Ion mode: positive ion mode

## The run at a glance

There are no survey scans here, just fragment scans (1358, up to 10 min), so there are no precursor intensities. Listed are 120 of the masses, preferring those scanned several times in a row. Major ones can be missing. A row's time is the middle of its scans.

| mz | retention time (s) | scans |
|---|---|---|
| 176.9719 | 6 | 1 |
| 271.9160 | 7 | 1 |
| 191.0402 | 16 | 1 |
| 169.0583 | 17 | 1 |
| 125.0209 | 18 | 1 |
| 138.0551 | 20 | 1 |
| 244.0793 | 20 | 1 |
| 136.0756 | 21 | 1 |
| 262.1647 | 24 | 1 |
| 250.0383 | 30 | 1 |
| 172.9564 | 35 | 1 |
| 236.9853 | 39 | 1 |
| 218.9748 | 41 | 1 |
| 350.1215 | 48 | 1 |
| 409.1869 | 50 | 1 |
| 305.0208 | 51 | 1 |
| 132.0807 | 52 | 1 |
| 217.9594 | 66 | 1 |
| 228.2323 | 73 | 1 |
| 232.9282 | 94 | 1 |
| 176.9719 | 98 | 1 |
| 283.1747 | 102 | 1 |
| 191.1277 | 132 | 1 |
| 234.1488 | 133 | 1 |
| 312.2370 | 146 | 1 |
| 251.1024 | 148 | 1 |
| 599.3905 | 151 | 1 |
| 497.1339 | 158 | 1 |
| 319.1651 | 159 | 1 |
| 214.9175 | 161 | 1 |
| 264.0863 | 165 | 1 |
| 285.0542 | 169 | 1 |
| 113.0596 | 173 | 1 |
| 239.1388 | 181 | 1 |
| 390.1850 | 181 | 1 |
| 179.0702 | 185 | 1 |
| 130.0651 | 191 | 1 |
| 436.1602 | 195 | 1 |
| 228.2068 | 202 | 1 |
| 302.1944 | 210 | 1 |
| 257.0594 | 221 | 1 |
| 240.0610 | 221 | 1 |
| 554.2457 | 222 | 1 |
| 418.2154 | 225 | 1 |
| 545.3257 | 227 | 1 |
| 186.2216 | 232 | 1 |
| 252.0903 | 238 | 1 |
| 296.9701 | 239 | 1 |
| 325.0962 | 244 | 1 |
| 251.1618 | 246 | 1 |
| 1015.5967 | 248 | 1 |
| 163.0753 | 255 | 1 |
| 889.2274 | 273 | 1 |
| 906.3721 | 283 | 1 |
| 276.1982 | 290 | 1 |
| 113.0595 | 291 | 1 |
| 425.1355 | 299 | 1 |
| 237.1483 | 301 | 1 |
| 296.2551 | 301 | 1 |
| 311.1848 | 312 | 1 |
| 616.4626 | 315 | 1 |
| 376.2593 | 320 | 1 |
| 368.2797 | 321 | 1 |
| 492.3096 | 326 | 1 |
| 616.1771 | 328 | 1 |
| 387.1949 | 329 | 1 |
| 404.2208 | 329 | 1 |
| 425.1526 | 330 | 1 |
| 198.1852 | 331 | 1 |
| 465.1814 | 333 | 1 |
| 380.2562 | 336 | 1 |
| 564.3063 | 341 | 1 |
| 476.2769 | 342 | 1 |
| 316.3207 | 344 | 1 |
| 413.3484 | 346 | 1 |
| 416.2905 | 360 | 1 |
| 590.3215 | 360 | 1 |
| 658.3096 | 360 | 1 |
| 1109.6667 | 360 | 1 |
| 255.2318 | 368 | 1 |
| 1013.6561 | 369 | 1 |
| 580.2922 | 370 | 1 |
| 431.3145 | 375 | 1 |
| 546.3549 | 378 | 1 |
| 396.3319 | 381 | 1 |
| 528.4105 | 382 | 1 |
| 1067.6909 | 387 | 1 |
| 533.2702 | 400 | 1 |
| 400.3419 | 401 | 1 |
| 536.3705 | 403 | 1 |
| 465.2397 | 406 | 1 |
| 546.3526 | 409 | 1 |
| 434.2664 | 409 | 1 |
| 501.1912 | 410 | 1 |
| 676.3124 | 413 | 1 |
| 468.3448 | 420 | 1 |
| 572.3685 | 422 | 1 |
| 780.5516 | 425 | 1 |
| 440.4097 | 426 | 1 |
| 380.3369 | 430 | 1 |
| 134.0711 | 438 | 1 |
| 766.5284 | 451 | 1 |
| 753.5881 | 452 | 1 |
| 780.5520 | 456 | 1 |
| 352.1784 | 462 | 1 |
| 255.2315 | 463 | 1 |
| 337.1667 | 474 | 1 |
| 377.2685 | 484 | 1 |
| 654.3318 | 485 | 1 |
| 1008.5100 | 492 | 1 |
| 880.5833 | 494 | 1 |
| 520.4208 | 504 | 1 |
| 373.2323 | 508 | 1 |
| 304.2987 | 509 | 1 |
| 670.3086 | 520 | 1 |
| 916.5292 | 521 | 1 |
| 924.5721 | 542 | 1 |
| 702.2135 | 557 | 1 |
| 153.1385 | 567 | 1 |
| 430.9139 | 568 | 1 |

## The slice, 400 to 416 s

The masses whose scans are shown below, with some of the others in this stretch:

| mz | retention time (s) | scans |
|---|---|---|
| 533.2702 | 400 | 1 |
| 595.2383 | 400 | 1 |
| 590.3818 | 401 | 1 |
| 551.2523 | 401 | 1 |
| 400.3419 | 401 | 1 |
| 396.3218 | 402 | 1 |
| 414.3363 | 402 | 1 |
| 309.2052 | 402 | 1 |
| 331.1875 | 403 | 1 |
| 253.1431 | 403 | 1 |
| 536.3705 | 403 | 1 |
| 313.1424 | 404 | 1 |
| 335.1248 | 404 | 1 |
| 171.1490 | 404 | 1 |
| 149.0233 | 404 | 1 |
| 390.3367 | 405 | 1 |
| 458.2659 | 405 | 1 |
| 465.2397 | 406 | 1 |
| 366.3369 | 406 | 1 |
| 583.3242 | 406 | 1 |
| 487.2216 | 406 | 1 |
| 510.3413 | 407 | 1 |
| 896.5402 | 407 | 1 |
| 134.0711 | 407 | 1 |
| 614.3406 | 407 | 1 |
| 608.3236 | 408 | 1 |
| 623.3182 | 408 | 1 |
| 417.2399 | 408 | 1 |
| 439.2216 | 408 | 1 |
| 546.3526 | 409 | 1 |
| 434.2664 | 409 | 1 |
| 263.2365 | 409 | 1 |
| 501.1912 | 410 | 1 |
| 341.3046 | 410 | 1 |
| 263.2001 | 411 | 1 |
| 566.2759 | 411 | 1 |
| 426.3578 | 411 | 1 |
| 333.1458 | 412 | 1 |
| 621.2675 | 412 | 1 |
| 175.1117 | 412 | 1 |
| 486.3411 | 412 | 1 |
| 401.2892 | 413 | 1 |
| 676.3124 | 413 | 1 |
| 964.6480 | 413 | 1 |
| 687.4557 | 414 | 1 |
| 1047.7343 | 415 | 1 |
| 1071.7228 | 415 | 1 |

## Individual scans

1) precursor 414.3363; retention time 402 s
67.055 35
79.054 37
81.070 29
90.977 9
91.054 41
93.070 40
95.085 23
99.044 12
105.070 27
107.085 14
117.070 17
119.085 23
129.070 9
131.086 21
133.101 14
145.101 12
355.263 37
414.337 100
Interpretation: Likely the lipid FA 22:6 ester of choline (C27H44NO2, [M]+).
Peak assignments:
- 67.055 = C5H7+
- 79.054 = C6H7+
- 81.070 = C6H9+
- 91.054 = C7H7+
- 93.070 = C7H9+
- 95.085 = C7H11+
- 99.044 = C5H7O2+
- 105.070 = C8H9+
- 107.085 = C8H11+
- 117.070 = C9H9+
- 119.085 = C9H11+
- 129.070 = C10H9+
- 131.086 = C10H11+
- 133.101 = C10H13+
- 145.101 = C11H13+
- 355.263 = C24H35O2+ loss of C3H9N
- 414.337 = precursor

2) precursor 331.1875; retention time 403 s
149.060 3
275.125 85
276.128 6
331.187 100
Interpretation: Tentative composition C18H28NaO4+. A better scan would help confirm this.
Peak assignments:
- 275.125 = C14H20NaO4+ loss of C4H8
- 331.187 = precursor

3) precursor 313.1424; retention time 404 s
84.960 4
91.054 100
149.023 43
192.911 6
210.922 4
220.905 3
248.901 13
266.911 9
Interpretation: [M+H]+ of C19H20O4: Benzyl butyl phthalate, CCCCOC(=O)c1ccccc1C(=O)OCc1ccccc1, or an isomer much like it. Likely class: Benzene and substituted derivatives.
Peak assignments:
- 91.054 = C7H7+
- 149.023 = C8H5O3+

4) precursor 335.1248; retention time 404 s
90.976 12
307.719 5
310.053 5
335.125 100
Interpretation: Elutes with scan 3, and the two masses fit one molecule, C19H20O4, as [M+H]+ there and [M+Na]+ here. So this ion is probably C19H20NaO4+.

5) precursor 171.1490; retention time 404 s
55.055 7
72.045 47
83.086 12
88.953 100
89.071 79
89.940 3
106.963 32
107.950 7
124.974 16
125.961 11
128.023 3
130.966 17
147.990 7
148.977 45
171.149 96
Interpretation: C9H19N2O+; most likely C9H18N2O as [M+H]+. No structure assigned.

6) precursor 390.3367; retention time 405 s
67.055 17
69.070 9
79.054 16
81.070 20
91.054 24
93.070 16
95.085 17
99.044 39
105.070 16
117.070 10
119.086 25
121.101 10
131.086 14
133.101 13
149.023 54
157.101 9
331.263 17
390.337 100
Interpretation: Tentative composition C25H44NO2+.
Peak assignments:
- 67.055 = C5H7+
- 69.070 = C5H9+
- 79.054 = C6H7+
- 81.070 = C6H9+
- 91.054 = C7H7+
- 93.070 = C7H9+
- 95.085 = C7H11+
- 99.044 = C5H7O2+
- 105.070 = C8H9+
- 117.070 = C9H9+
- 119.086 = C9H11+
- 121.101 = C9H13+
- 131.086 = C10H11+
- 133.101 = C10H13+
- 157.101 = C12H13+
- 331.263 = C22H35O2+ loss of C3H9N
- 390.337 = precursor

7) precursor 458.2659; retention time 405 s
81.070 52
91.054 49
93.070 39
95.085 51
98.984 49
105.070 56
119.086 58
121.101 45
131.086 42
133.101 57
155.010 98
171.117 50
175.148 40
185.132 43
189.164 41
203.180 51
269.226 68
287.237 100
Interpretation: Candidate ion formulas, none certain: C23H41NO6P+ 0.77. The first would be C23H40NO6P as [M+H]+. Assuming C23H41NO6P+: assigned product ions: 287.237 C20H31O+, 269.226 C20H29+, 203.180 C15H23+, 189.164 C14H21+, 185.132 C14H17+, 175.148 C13H19+, 171.117 C13H15+, 155.010 C3H8O5P+, 133.101 C10H13+, 131.086 C10H11+, 121.101 C9H13+, 119.086 C9H11+, 105.070 C8H9+, 98.984 H4O4P+, 95.085 C7H11+, 93.070 C7H9+, 91.054 C7H7+, 81.070 C6H9+. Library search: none.

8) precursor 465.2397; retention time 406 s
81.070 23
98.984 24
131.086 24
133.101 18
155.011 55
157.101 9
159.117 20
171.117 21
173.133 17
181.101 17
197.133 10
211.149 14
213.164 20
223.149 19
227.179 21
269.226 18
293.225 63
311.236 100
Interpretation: By mass alone: 173.133 C13H17+, 171.117 C13H15+, 159.117 C12H15+, 157.101 C12H13+, 133.101 C10H13+, 131.086 C10H11+, 81.070 C6H9+. Candidate ion formulas, none certain: C25H38O6P+ 0.32. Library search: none.

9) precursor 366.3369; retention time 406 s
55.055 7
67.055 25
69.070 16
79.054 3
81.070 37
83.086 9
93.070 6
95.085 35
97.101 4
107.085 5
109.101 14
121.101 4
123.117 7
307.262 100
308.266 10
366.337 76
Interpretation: Tentatively the lipid FA 18:2 ester of choline (C23H44NO2, [M]+).
Peak assignments:
- 55.055 = C4H7+
- 67.055 = C5H7+
- 69.070 = C5H9+
- 81.070 = C6H9+
- 83.086 = C6H11+
- 93.070 = C7H9+
- 95.085 = C7H11+
- 97.101 = C7H13+
- 107.085 = C8H11+
- 109.101 = C8H13+
- 121.101 = C9H13+
- 123.117 = C9H15+
- 307.262 = C20H35O2+ loss of C3H9N
- 366.337 = precursor

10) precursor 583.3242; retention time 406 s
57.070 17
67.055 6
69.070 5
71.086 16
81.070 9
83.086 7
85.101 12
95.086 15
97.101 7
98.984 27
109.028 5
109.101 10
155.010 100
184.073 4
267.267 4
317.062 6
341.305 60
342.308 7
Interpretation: Likely the lipid LPI 18:0 (C27H53O12P, [M+H-H2O]+).
Peak assignments:
- 57.070 = C4H9+
- 67.055 = C5H7+
- 69.070 = C5H9+
- 71.086 = C5H11+
- 81.070 = C6H9+
- 83.086 = C6H11+
- 85.101 = C6H13+
- 95.086 = C7H11+
- 97.101 = C7H13+
- 98.984 = H4O4P+
- 109.028 = C6H5O2+
- 109.101 = C8H13+
- 155.010 = C3H8O5P+
- 267.267 = C18H35O+
- 317.062 = C9H18O10P+
- 341.305 = C21H41O3+

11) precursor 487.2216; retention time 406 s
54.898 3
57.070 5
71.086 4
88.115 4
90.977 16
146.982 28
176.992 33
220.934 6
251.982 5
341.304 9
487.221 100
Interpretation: Tentative composition C22H41KO7P+. Another ion of the same compound would help confirm this.

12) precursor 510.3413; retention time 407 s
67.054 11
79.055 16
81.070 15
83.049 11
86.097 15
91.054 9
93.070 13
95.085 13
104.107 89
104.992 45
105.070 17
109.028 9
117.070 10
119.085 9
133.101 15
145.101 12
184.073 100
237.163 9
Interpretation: By mass alone: 145.101 C11H13+, 133.101 C10H13+, 119.085 C9H11+, 117.070 C9H9+, 109.028 C6H5O2+, 105.070 C8H9+, 104.107 C5H14NO+, 95.085 C7H11+, 93.070 C7H9+, 91.054 C7H7+, 86.097 C5H12N+, 83.049 C5H7O+, 81.070 C6H9+, 79.055 C6H7+, 67.054 C5H7+. No confident formula. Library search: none.

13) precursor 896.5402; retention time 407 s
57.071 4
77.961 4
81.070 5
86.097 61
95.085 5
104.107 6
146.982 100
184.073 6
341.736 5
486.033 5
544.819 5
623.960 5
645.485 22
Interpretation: By mass alone: 104.107 C5H14NO+, 86.097 C5H12N+, 81.070 C6H9+. No confident formula. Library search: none.

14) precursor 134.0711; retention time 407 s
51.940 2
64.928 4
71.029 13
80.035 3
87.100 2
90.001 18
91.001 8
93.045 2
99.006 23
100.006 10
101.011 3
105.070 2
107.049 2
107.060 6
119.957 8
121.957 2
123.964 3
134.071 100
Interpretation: The ion is C7H8N3+. A better scan would help confirm this.

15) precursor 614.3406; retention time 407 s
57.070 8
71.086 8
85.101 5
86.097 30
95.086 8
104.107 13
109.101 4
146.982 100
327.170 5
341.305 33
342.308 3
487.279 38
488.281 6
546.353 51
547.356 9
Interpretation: By mass alone: 104.107 C5H14NO+, 95.086 C7H11+, 86.097 C5H12N+, 71.086 C5H11+, 57.070 C4H9+. No confident formula. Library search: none.

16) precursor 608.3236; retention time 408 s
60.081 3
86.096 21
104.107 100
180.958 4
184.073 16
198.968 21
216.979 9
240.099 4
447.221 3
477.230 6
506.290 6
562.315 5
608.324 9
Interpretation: By mass alone: 104.107 C5H14NO+, 86.096 C5H12N+. No confident formula. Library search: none.

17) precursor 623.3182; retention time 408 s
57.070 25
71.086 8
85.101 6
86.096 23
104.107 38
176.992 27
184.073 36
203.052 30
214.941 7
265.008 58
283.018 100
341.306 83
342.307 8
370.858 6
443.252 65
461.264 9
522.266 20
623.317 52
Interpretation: By mass alone: 104.107 C5H14NO+, 86.096 C5H12N+, 85.101 C6H13+, 71.086 C5H11+, 57.070 C4H9+. No confident formula. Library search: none.

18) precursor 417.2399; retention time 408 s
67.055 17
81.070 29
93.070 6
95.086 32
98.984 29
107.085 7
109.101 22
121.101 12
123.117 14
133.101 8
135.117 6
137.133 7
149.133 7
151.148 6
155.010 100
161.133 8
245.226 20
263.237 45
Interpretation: Tentative composition C21H38O6P+.
Candidates for C21H37O6P [M+H]+, with the chance of each:
- CPA(18:2(9Z,12Z)/0:0), CCCCCC=CCC=CCCCCCCCC(=O)OCC1COP(=O)(O)O1: 0.43
- something else: 0.57
Peak assignments:
- 67.055 = C5H7+
- 81.070 = C6H9+
- 93.070 = C7H9+
- 95.086 = C7H11+
- 98.984 = H4O4P+
- 107.085 = C8H11+
- 109.101 = C8H13+
- 121.101 = C9H13+
- 123.117 = C9H15+
- 133.101 = C10H13+
- 135.117 = C10H15+
- 137.133 = C10H17+
- 149.133 = C11H17+
- 151.148 = C11H19+
- 155.010 = C3H8O5P+
- 161.133 = C12H17+
- 245.226 = C18H29+
- 263.237 = C18H31O+

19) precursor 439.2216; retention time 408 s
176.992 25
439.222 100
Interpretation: Tentative composition C21H37NaO6P+. A better scan would help confirm this.
Candidates for C21H37O6P [M+Na]+, with the chance of each:
- CPA(18:2(9Z,12Z)/0:0), CCCCCC=CCC=CCCCCCCCC(=O)OCC1COP(=O)(O)O1: 0.21
- CC=CCC=CCC=CCCCCCCCCC1OCC(COP(=O)(O)O)O1: 0.04
- something else: 0.75
Peak assignments:
- 176.992 = C3H7NaO5P+
- 439.222 = precursor

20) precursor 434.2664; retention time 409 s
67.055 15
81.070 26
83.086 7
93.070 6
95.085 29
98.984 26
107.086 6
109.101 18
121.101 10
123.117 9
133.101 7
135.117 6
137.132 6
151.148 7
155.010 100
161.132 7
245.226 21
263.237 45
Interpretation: Tentative composition C21H41NO6P+.
Candidates for C21H37O6P [M+NH4]+, with the chance of each:
- CPA(18:2(9Z,12Z)/0:0), CCCCCC=CCC=CCCCCCCCC(=O)OCC1COP(=O)(O)O1: 0.44
- something else: 0.56
Peak assignments:
- 67.055 = C5H7+
- 81.070 = C6H9+
- 83.086 = C6H11+
- 93.070 = C7H9+
- 95.085 = C7H11+
- 98.984 = H4O4P+
- 107.086 = C8H11+
- 109.101 = C8H13+
- 121.101 = C9H13+
- 123.117 = C9H15+
- 133.101 = C10H13+
- 135.117 = C10H15+
- 137.132 = C10H17+
- 151.148 = C11H19+
- 155.010 = C3H8O5P+
- 161.132 = C12H17+
- 245.226 = C18H29+
- 263.237 = C18H31O+

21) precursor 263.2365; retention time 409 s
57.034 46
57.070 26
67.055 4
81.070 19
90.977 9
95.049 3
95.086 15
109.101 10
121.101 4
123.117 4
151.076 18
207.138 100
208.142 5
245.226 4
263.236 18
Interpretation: Tentative composition C18H31O+. A better scan would help confirm this.

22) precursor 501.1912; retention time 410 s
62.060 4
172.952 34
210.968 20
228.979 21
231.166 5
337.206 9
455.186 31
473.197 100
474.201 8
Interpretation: Precursor loses CO to 473.197, CH2O2 to 455.186. No confident formula. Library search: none.

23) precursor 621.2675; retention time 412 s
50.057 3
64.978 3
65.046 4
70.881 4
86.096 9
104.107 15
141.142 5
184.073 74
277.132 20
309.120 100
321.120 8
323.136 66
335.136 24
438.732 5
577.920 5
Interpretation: By mass alone: 104.107 C5H14NO+, 86.096 C5H12N+. No confident formula. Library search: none.

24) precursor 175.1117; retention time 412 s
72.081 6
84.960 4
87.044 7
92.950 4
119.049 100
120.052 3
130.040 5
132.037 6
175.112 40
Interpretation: Tentative composition C12H15O+.
Peak assignments:
- 119.049 = C8H7O+ loss of C4H8
- 175.112 = precursor

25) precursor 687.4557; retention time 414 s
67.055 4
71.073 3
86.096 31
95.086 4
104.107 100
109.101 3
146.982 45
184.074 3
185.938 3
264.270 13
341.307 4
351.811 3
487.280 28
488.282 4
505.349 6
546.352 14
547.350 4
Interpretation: By mass alone: 104.107 C5H14NO+, 86.096 C5H12N+. No confident formula. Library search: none.

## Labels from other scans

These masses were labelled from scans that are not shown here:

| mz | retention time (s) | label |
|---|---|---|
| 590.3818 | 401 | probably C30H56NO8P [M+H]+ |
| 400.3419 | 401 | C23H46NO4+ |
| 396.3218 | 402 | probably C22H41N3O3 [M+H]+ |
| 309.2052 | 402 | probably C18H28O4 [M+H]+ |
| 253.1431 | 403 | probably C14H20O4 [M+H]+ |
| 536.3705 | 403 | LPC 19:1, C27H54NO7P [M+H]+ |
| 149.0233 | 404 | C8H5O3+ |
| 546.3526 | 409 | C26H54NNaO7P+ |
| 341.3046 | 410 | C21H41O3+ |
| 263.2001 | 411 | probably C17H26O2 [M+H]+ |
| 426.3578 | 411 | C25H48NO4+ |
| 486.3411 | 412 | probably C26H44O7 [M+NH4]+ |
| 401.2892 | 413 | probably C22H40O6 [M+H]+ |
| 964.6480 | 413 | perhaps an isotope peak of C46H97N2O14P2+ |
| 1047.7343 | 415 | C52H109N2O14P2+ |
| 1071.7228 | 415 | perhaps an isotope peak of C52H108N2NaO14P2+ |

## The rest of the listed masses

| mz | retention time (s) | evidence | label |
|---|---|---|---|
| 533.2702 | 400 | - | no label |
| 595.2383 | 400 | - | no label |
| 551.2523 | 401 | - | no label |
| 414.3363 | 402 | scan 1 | likely FA 22:6 ester of choline, C27H44NO2 [M]+ |
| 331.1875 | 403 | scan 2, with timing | probably [M+Na]+ of the molecule that gives 309.2052 (C18H28O4) |
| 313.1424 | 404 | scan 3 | Benzyl butyl phthalate or an isomer, C19H20O4 [M+H]+, usually a lab contaminant |
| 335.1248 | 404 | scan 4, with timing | probably [M+Na]+ of the molecule that gives 313.1424 (Benzyl butyl phthalate or an isomer), usually a lab contaminant |
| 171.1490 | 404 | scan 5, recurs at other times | probably C9H18N2O [M+H]+ (perhaps background, or a peak's tail) |
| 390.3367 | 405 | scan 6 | tentatively C25H44NO2+ |
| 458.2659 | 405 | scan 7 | no label |
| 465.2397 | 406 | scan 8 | no label |
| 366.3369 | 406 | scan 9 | tentatively FA 18:2 ester of choline, C23H44NO2 [M]+ |
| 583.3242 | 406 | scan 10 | likely LPI 18:0, C27H53O12P [M+H-H2O]+ |
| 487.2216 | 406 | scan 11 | tentatively C22H41KO7P+ |
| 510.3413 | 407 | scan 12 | no label |
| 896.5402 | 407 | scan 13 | no label |
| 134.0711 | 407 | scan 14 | probably C7H8N3+ |
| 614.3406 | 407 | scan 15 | no label |
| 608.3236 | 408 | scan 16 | no label |
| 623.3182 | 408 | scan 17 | no label |
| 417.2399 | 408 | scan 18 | tentatively C21H38O6P+ |
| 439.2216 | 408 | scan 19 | tentatively C21H37NaO6P+ |
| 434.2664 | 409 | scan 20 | tentatively C21H41NO6P+ |
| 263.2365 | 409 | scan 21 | tentatively C18H31O+ |
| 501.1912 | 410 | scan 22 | no label |
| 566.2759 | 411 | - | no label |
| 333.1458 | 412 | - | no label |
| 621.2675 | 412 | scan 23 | no label |
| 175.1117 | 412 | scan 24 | tentatively C12H15O+ |
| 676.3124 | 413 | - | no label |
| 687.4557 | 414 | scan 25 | no label |

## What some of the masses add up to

- At 402 s, 2 masses probably come from one molecule, C18H28O4: 309.2052 [M+H]+ and 331.1875 [M+Na]+.
- At 404 s, 2 masses probably come from one molecule, Benzyl butyl phthalate or an isomer (C19H20O4), usually a lab contaminant: 313.1424 [M+H]+ and 335.1248 [M+Na]+.